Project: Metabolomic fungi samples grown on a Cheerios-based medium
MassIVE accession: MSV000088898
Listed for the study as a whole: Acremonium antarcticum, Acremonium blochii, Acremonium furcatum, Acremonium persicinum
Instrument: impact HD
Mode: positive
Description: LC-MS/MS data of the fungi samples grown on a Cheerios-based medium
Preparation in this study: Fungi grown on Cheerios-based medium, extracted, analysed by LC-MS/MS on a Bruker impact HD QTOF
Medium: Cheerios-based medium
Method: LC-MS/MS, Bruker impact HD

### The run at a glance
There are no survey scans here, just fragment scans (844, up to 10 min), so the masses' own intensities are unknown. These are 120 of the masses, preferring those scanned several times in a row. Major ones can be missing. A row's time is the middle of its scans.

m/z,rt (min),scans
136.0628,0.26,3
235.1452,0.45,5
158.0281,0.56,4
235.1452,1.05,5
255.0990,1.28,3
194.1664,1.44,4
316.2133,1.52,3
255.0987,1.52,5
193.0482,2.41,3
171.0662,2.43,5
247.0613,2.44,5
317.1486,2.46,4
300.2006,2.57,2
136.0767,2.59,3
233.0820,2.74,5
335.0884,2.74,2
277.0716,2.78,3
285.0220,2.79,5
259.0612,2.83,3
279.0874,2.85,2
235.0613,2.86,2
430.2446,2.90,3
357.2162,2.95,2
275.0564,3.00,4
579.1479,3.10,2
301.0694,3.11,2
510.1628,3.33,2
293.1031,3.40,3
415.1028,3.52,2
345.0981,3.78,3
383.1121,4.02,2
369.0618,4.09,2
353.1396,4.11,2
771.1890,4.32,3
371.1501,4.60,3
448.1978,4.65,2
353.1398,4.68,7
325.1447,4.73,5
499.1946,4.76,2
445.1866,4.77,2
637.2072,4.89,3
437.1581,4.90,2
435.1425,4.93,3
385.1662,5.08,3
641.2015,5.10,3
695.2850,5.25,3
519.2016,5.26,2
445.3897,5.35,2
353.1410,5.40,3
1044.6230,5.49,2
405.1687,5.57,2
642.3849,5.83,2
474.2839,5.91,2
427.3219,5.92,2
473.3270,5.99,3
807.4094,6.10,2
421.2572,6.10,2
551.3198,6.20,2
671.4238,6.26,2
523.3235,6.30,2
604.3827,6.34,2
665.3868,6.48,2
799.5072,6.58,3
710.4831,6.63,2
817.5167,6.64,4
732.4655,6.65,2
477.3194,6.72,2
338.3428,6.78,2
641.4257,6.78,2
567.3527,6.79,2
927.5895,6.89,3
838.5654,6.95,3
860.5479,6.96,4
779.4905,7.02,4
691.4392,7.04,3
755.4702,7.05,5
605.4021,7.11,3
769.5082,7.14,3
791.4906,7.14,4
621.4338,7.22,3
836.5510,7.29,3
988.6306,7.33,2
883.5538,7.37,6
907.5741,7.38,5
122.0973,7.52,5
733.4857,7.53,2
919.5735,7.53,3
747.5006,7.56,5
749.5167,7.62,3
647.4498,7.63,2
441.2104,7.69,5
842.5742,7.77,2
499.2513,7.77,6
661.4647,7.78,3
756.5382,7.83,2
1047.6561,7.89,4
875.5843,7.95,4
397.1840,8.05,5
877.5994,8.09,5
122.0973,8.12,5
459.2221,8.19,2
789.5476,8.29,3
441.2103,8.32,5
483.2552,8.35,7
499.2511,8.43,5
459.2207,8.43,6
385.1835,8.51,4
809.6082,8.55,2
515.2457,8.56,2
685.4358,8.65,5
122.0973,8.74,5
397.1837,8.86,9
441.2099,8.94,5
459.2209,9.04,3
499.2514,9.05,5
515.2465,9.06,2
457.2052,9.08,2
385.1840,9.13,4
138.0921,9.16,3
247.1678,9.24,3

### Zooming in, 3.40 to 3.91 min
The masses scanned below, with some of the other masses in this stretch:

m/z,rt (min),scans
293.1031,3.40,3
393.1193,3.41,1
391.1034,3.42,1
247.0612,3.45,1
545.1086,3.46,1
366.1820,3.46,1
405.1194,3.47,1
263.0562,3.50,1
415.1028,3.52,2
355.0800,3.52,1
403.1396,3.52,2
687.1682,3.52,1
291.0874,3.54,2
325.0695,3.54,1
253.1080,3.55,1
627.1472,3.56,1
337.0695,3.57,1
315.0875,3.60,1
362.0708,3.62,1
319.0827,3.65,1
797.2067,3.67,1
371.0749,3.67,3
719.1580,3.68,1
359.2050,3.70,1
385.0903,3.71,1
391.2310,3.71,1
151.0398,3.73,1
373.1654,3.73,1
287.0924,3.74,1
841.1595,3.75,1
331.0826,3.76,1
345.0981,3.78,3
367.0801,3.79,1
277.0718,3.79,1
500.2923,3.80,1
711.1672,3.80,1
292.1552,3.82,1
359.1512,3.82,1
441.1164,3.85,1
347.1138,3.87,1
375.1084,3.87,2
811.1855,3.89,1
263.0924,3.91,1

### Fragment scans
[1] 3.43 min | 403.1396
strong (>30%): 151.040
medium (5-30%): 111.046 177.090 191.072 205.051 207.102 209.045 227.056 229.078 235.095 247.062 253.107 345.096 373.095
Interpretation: C21H23O8+; most likely C21H22O8 as [M+H]+. No structure assigned.
Peak formulas, by exact mass:
- m/z 111.046 C6H7O2+
- m/z 151.040 C8H7O3+
- m/z 177.090 C11H13O2+
- m/z 191.072 C11H11O3+
- m/z 205.051 C11H9O4+
- m/z 207.102 C12H15O3+
- m/z 209.045 C10H9O5+
- m/z 227.056 C10H11O6+
- m/z 247.062 C13H11O5+
- m/z 253.107 C13H17O5+
- m/z 345.096 C18H17O7+ (C3H6O lost)
- m/z 373.095 C19H17O8+ (C2H6 lost)
Candidates for C21H22O8 [M+H]+, with the chance of each:
- Pinophilin D, Cc1cc(O)cc(O)c1C(=O)OC1(C)C(=O)C=C2C=C(C=CCO)OCC2C1O 0.07
- Cc1cc(O)cc(O)c1C(=O)OC1CC2=C(COC(C3OC3C)=C2)C(=O)C1(C)O 0.05
- Pinophilin B, Cc1cc(O)cc(O)c1C(=O)OC1C2COC(C=CCO)=CC2=CC(=O)C1(C)O 0.04
- Entonaemin A, Cc1cc(O)cc(O)c1C(=O)OC1CC2=C(COC(C=CCO)=C2)C(=O)C1(C)O 0.04
- something else 0.80

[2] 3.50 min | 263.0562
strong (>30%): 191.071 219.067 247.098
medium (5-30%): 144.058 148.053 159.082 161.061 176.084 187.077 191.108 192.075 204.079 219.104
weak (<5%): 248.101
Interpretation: Best ion formula, uncertain: C13H11O6+.
Peak formulas, by exact mass:
- m/z 161.061 C10H9O2+
- m/z 191.071 C11H11O3+ (C2O3 lost)
- m/z 219.067 C12H11O4+ (CO2 lost)

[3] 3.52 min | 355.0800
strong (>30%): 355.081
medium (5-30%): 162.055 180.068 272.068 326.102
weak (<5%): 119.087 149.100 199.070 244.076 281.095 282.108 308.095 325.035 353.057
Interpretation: Best ion formula, uncertain: C17H16NaO7+. This ion alone may not settle the call.

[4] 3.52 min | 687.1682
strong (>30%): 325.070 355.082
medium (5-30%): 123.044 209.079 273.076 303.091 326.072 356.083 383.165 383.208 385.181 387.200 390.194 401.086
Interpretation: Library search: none. Candidate ion formulas, none certain: C31H31N2O16+, score 0.09.

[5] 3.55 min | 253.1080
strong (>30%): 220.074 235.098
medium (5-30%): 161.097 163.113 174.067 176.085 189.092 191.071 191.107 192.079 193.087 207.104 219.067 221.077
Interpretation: C13H17O5+; most likely C13H16O5 as [M+H]+. No structure assigned.
Peak formulas, by exact mass:
- m/z 161.097 C11H13O+ (C2H4O4 lost)
- m/z 163.113 C11H15O+ (C2H2O4 lost)
- m/z 189.092 C12H13O2+ (CH2O2 + H2O lost)
- m/z 191.071 C11H11O3+ (C2H6O2 lost)
- m/z 191.107 C12H15O2+ (CH2O3 lost)
- m/z 193.087 C11H13O3+ (C2H4O2 lost)
- m/z 207.104 C12H15O3+ (CH2O2 lost)
- m/z 219.067 C12H11O4+
- m/z 235.098 C13H15O4+ (H2O lost)

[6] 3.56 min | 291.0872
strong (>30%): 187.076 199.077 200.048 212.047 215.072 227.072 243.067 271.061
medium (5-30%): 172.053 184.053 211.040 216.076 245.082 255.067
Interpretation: C15H15O6+; most likely C15H14O6 as [M+H]+. No structure assigned.
Peak formulas, by exact mass:
- m/z 187.076 C12H11O2+
- m/z 199.077 C13H11O2+ (C2H4O4 lost)
- m/z 211.040 C13H7O3+
- m/z 215.072 C13H11O3+ (C2H4O3 lost)
- m/z 227.072 C14H11O3+ (CH2O2 + H2O lost)
- m/z 243.067 C14H11O4+ (CH4O2 lost)
- m/z 245.082 C14H13O4+ (CH2O2 lost)
- m/z 255.067 C15H11O4+ (2 H2O lost)

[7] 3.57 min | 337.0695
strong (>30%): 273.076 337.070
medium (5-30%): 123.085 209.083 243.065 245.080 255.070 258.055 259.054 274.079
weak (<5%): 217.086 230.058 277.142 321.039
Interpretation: Best ion formula, uncertain: C17H14NaO6+.

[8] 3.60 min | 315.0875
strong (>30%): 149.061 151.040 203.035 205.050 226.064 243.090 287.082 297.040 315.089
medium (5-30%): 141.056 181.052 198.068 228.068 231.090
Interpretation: C17H15O6+; most likely C17H14O6 as [M+H]+. No structure assigned.
Peak formulas, by exact mass:
- m/z 141.056 C7H9O3+
- m/z 149.061 C9H9O2+
- m/z 151.040 C8H7O3+
- m/z 181.052 C9H9O4+
- m/z 203.035 C11H7O4+
- m/z 205.050 C11H9O4+
- m/z 315.089 precursor

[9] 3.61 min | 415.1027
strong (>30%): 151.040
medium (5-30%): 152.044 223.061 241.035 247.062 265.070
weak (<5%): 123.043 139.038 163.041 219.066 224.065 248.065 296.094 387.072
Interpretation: Best ion formula, uncertain: C21H19O9+.
Peak formulas, by exact mass:
- m/z 151.040 C8H7O3+
- m/z 219.066 C12H11O4+
- m/z 223.061 C11H11O5+
- m/z 241.035 C10H9O7+
- m/z 247.062 C13H11O5+
- m/z 265.070 C13H13O6+

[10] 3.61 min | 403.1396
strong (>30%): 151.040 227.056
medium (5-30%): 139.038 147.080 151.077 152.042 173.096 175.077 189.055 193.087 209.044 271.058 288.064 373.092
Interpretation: Best ion formula, uncertain: C21H23O8+.
Peak formulas, by exact mass:
- m/z 147.080 C10H11O+
- m/z 151.040 C8H7O3+
- m/z 151.077 C9H11O2+
- m/z 173.096 C12H13O+
- m/z 175.077 C11H11O2+
- m/z 189.055 C11H9O3+
- m/z 193.087 C11H13O3+
- m/z 209.044 C10H9O5+
- m/z 227.056 C10H11O6+
- m/z 373.092 C19H17O8+ (C2H6 lost)

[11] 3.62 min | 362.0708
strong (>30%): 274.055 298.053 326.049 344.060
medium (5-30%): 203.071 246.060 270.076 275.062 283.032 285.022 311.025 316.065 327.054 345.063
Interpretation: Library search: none. No formula scored well. Neutral losses: H2O to 344.060, 2 H2O to 326.049, CH2O2 to 316.065, CH2O2 + H2O to 298.053.

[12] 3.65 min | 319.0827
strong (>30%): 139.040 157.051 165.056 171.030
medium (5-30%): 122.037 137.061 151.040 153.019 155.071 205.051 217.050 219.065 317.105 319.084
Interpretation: C16H15O7+; most likely C16H14O7 as [M+H]+. No structure assigned.
Peak formulas, by exact mass:
- m/z 137.061 C8H9O2+
- m/z 139.040 C7H7O3+
- m/z 151.040 C8H7O3+
- m/z 153.019 C7H5O4+
- m/z 155.071 C8H11O3+
- m/z 157.051 C7H9O4+
- m/z 165.056 C9H9O3+
- m/z 171.030 C7H7O5+
- m/z 205.051 C11H9O4+
- m/z 217.050 C12H9O4+
- m/z 219.065 C12H11O4+
- m/z 319.084 precursor
Candidates for C16H14O7 [M+H]+, with the chance of each:
- O=C(OC1COc2cc(O)cc(O)c2C1)c1cc(O)cc(O)c1 0.20
- O=C(OC1COc2cc(O)cc(O)c2C1)c1cccc(O)c1O 0.12
- O=C(OC1COc2cc(O)cc(O)c2C1)c1ccc(O)c(O)c1 0.07
- something else 0.61

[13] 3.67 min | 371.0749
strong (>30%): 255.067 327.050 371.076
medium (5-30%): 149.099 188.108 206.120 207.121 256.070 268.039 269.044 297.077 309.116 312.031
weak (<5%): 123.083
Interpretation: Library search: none. Candidate ion formulas, none certain: C15H19N2O5S2+, score 0.11. Neutral losses: C2H2O3 to 297.077. Low-mass fragments fit 123.083 C8H11O+.

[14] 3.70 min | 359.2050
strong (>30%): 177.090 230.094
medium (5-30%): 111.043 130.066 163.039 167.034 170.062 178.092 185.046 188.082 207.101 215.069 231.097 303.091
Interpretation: Best ion formula, uncertain: C22H31O2S+. A better scan would help confirm this.

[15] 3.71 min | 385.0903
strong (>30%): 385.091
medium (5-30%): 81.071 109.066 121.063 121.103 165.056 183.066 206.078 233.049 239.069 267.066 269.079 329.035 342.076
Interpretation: C18H18NaO8+; most likely C18H18O8 as [M+Na]+. No structure assigned. This ion alone may not settle the call.
Peak formulas, by exact mass:
- m/z 81.071 C6H9+
- m/z 109.066 C7H9O+
- m/z 121.063 C6H10NaO+
- m/z 121.103 C9H13+
- m/z 165.056 C9H9O3+
- m/z 269.079 C14H14NaO4+
- m/z 385.091 precursor

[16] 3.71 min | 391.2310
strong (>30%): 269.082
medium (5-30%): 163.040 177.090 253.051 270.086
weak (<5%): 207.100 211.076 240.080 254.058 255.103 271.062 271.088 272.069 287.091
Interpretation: Best ion formula, uncertain: C15H31N6O6+. A better scan would help confirm this. Some main peaks are unassigned, so the spectrum may be mixed.

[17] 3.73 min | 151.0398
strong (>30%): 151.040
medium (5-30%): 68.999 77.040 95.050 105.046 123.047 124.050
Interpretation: Ion formula C8H7O3+; adduct and structure open.
Peak formulas, by exact mass:
- m/z 68.999 C3HO2+ (C5H6O lost)
- m/z 77.040 C6H5+ (C2H2O3 lost)
- m/z 95.050 C6H7O+ (C2O2 lost)
- m/z 151.040 precursor

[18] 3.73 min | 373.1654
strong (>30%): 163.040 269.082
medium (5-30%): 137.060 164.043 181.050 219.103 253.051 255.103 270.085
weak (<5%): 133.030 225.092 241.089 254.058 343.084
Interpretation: C21H25O6+; most likely C21H24O6 as [M+H]+. No structure assigned.
Peak formulas, by exact mass:
- m/z 137.060 C8H9O2+
- m/z 163.040 C9H7O3+
- m/z 181.050 C9H9O4+
- m/z 219.103 C13H15O3+
- m/z 255.103 C16H15O3+
- m/z 269.082 C16H13O4+

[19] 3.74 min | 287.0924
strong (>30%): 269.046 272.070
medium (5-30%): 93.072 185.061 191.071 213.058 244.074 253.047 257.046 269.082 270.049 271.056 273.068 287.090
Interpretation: C16H15O5+; most likely C16H14O5 as [M+H]+. No structure assigned.
Peak formulas, by exact mass:
- m/z 93.072 C7H9+
- m/z 185.061 C12H9O2+
- m/z 191.071 C11H11O3+ (C5H4O2 lost)
- m/z 213.058 C13H9O3+ (C3H6O2 lost)
- m/z 257.046 C14H9O5+ (C2H6 lost)
- m/z 269.082 C16H13O4+ (H2O lost)
- m/z 287.090 precursor

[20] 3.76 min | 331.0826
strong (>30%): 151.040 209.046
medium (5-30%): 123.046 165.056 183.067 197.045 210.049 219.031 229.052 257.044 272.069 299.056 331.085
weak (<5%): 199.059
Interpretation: [M+H-H2O]+ of C17H16O8; a weak lead is Hydroxysulochrin, COC(=O)c1cc(O)cc(OC)c1C(=O)c1c(O)cc(CO)cc1O or something close to it.
Peak formulas, by exact mass:
- m/z 151.040 C8H7O3+
- m/z 165.056 C9H9O3+
- m/z 183.067 C9H11O4+
- m/z 197.045 C9H9O5+
- m/z 209.046 C10H9O5+
- m/z 219.031 C11H7O5+
- m/z 229.052 C13H9O4+
- m/z 257.044 C14H9O5+ (C3H6O2 lost)
- m/z 299.056 C16H11O6+ (CH4O lost)
- m/z 331.085 precursor
Candidates for C17H16O8 [M+H-H2O]+, with the chance of each:
- Hydroxysulochrin, COC(=O)c1cc(O)cc(OC)c1C(=O)c1c(O)cc(CO)cc1O 0.28
- something else 0.72

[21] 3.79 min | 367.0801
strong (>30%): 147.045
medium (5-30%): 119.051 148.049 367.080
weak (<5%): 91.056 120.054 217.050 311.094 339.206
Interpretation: Best ion formula, uncertain: C18H16NaO7+. This ion alone may not settle the call.
Peak formulas, by exact mass:
- m/z 119.051 C8H7O+
- m/z 147.045 C9H7O2+
- m/z 367.080 precursor

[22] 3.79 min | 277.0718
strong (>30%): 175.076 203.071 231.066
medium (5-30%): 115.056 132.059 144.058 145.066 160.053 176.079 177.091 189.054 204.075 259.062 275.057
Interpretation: C14H13O6+; most likely C14H12O6 as [M+H]+. No structure assigned.
Peak formulas, by exact mass:
- m/z 115.056 C9H7+
- m/z 145.066 C10H9O+
- m/z 175.076 C11H11O2+
- m/z 177.091 C11H13O2+ (C3O4 lost)
- m/z 189.054 C11H9O3+ (C3H4O3 lost)
- m/z 203.071 C12H11O3+ (C2H2O3 lost)
- m/z 231.066 C13H11O4+ (CH2O2 lost)
- m/z 259.062 C14H11O5+ (H2O lost)
Candidates for C14H12O6 [M+H]+, with the chance of each:
- Talaroflavone, COc1cc(O)c2c(c1)C1(OC2=O)C(C)=CC(=O)C1O 0.11
- something else 0.89

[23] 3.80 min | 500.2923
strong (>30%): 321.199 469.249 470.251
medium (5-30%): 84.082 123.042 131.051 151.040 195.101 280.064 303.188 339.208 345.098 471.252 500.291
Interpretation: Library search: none. No formula scored well. Neutral losses: CH5N to 469.249. Low-mass fragments fit 84.082 C5H10N+.

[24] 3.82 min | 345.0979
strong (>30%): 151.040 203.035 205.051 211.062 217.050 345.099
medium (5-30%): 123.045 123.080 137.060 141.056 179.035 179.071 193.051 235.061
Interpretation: C18H17O7+; most likely C18H16O7 as [M+H]+. No structure assigned.
Peak formulas, by exact mass:
- m/z 123.080 C8H11O+
- m/z 137.060 C8H9O2+
- m/z 141.056 C7H9O3+
- m/z 151.040 C8H7O3+
- m/z 179.035 C9H7O4+
- m/z 179.071 C10H11O3+
- m/z 193.051 C10H9O4+
- m/z 203.035 C11H7O4+
- m/z 205.051 C11H9O4+
- m/z 211.062 C10H11O5+
- m/z 217.050 C12H9O4+
- m/z 235.061 C12H11O5+
- m/z 345.099 precursor

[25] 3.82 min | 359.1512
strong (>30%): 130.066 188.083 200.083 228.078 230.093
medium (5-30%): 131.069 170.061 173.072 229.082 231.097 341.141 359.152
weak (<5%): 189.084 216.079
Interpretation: C21H19N4O2+; most likely C21H18N4O2 as [M+H]+. No structure assigned. Class: Diazanaphthalenes.
Peak formulas, by exact mass:
- m/z 130.066 C9H8N+
- m/z 170.061 C11H8NO+
- m/z 173.072 C10H9N2O+
- m/z 188.083 C10H10N3O+
- m/z 200.083 C11H10N3O+
- m/z 228.078 C12H10N3O2+
- m/z 230.093 C12H12N3O2+
- m/z 341.141 C21H17N4O+ (H2O lost)
- m/z 359.152 precursor

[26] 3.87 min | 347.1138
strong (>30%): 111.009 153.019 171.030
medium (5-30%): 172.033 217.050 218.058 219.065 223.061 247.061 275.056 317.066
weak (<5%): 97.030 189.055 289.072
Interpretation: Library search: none. Candidate ion formulas, none certain: C18H19O7+, score 0.78; C19H15N4O3+, score 0.12. The first would be C18H18O7 as [M+H]+. Under C18H19O7+: peaks explained: 317.066 C16H13O7+, 289.072 C15H13O6+, 275.056 C14H11O6+, 247.061 C13H11O5+, 223.061 C11H11O5+, 219.065 C12H11O4+, 217.050 C12H9O4+, 189.055 C11H9O3+, 171.030 C7H7O5+, 153.019 C7H5O4+, 111.009 C5H3O3+.

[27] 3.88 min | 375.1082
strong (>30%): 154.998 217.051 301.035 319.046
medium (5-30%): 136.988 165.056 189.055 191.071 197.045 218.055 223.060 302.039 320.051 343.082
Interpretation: Ion formula C19H19O8+; adduct and structure open. Class: Organooxygen compounds.
Peak formulas, by exact mass:
- m/z 165.056 C9H9O3+
- m/z 189.055 C11H9O3+
- m/z 191.071 C11H11O3+
- m/z 197.045 C9H9O5+
- m/z 217.051 C12H9O4+
- m/z 223.060 C11H11O5+
- m/z 301.035 C15H9O7+ (C4H10O lost)
- m/z 319.046 C15H11O8+ (C4H8 lost)
- m/z 343.082 C18H15O7+ (CH4O lost)

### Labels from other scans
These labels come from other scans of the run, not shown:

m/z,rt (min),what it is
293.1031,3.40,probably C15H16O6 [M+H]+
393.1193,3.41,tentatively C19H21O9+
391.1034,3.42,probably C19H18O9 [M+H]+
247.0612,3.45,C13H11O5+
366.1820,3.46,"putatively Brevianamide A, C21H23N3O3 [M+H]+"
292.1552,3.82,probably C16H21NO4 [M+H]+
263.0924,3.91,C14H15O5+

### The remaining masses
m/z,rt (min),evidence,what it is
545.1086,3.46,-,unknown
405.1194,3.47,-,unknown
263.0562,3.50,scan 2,tentatively C13H11O6+
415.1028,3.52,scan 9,tentatively C21H19O9+
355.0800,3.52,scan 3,tentatively C17H16NaO7+
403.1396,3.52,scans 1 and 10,probably C21H22O8 [M+H]+
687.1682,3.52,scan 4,unknown
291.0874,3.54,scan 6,probably C15H14O6 [M+H]+
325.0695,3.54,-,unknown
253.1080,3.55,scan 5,probably C13H16O5 [M+H]+
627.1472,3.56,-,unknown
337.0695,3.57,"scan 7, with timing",probably [M+Na]+ of the molecule that gives 315.0875 (C17H14O6)
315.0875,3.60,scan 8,probably C17H14O6 [M+H]+
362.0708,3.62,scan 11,unknown
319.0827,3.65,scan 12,probably C16H14O7 [M+H]+
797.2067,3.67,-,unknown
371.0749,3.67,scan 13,unknown
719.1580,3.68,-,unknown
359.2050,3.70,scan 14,tentatively C22H31O2S+
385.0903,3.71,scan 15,probably C18H18O8 [M+Na]+
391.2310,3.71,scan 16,tentatively C15H31N6O6+ (the spectrum may be mixed)
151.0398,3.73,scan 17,C8H7O3+
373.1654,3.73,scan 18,probably C21H24O6 [M+H]+
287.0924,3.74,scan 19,probably C16H14O5 [M+H]+
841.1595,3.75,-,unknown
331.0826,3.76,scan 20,"tentatively Hydroxysulochrin or an isomer, C17H16O8 [M+H-H2O]+"
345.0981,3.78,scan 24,probably C18H16O7 [M+H]+
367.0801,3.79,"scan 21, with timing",probably [M+Na]+ of the molecule that gives 345.0981 (C18H16O7)
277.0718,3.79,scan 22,probably C14H12O6 [M+H]+
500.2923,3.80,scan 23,unknown
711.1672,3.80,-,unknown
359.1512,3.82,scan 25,probably C21H18N4O2 [M+H]+
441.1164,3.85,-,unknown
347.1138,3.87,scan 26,unknown
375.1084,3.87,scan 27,C19H19O8+
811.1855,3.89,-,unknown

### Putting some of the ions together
- At 3.60 min, 2 masses probably come from one molecule, C17H14O6: 315.0875 [M+H]+ and 337.0695 [M+Na]+.
- At 3.78 min, 2 masses probably come from one molecule, C18H16O7: 345.0981 [M+H]+ and 367.0801 [M+Na]+.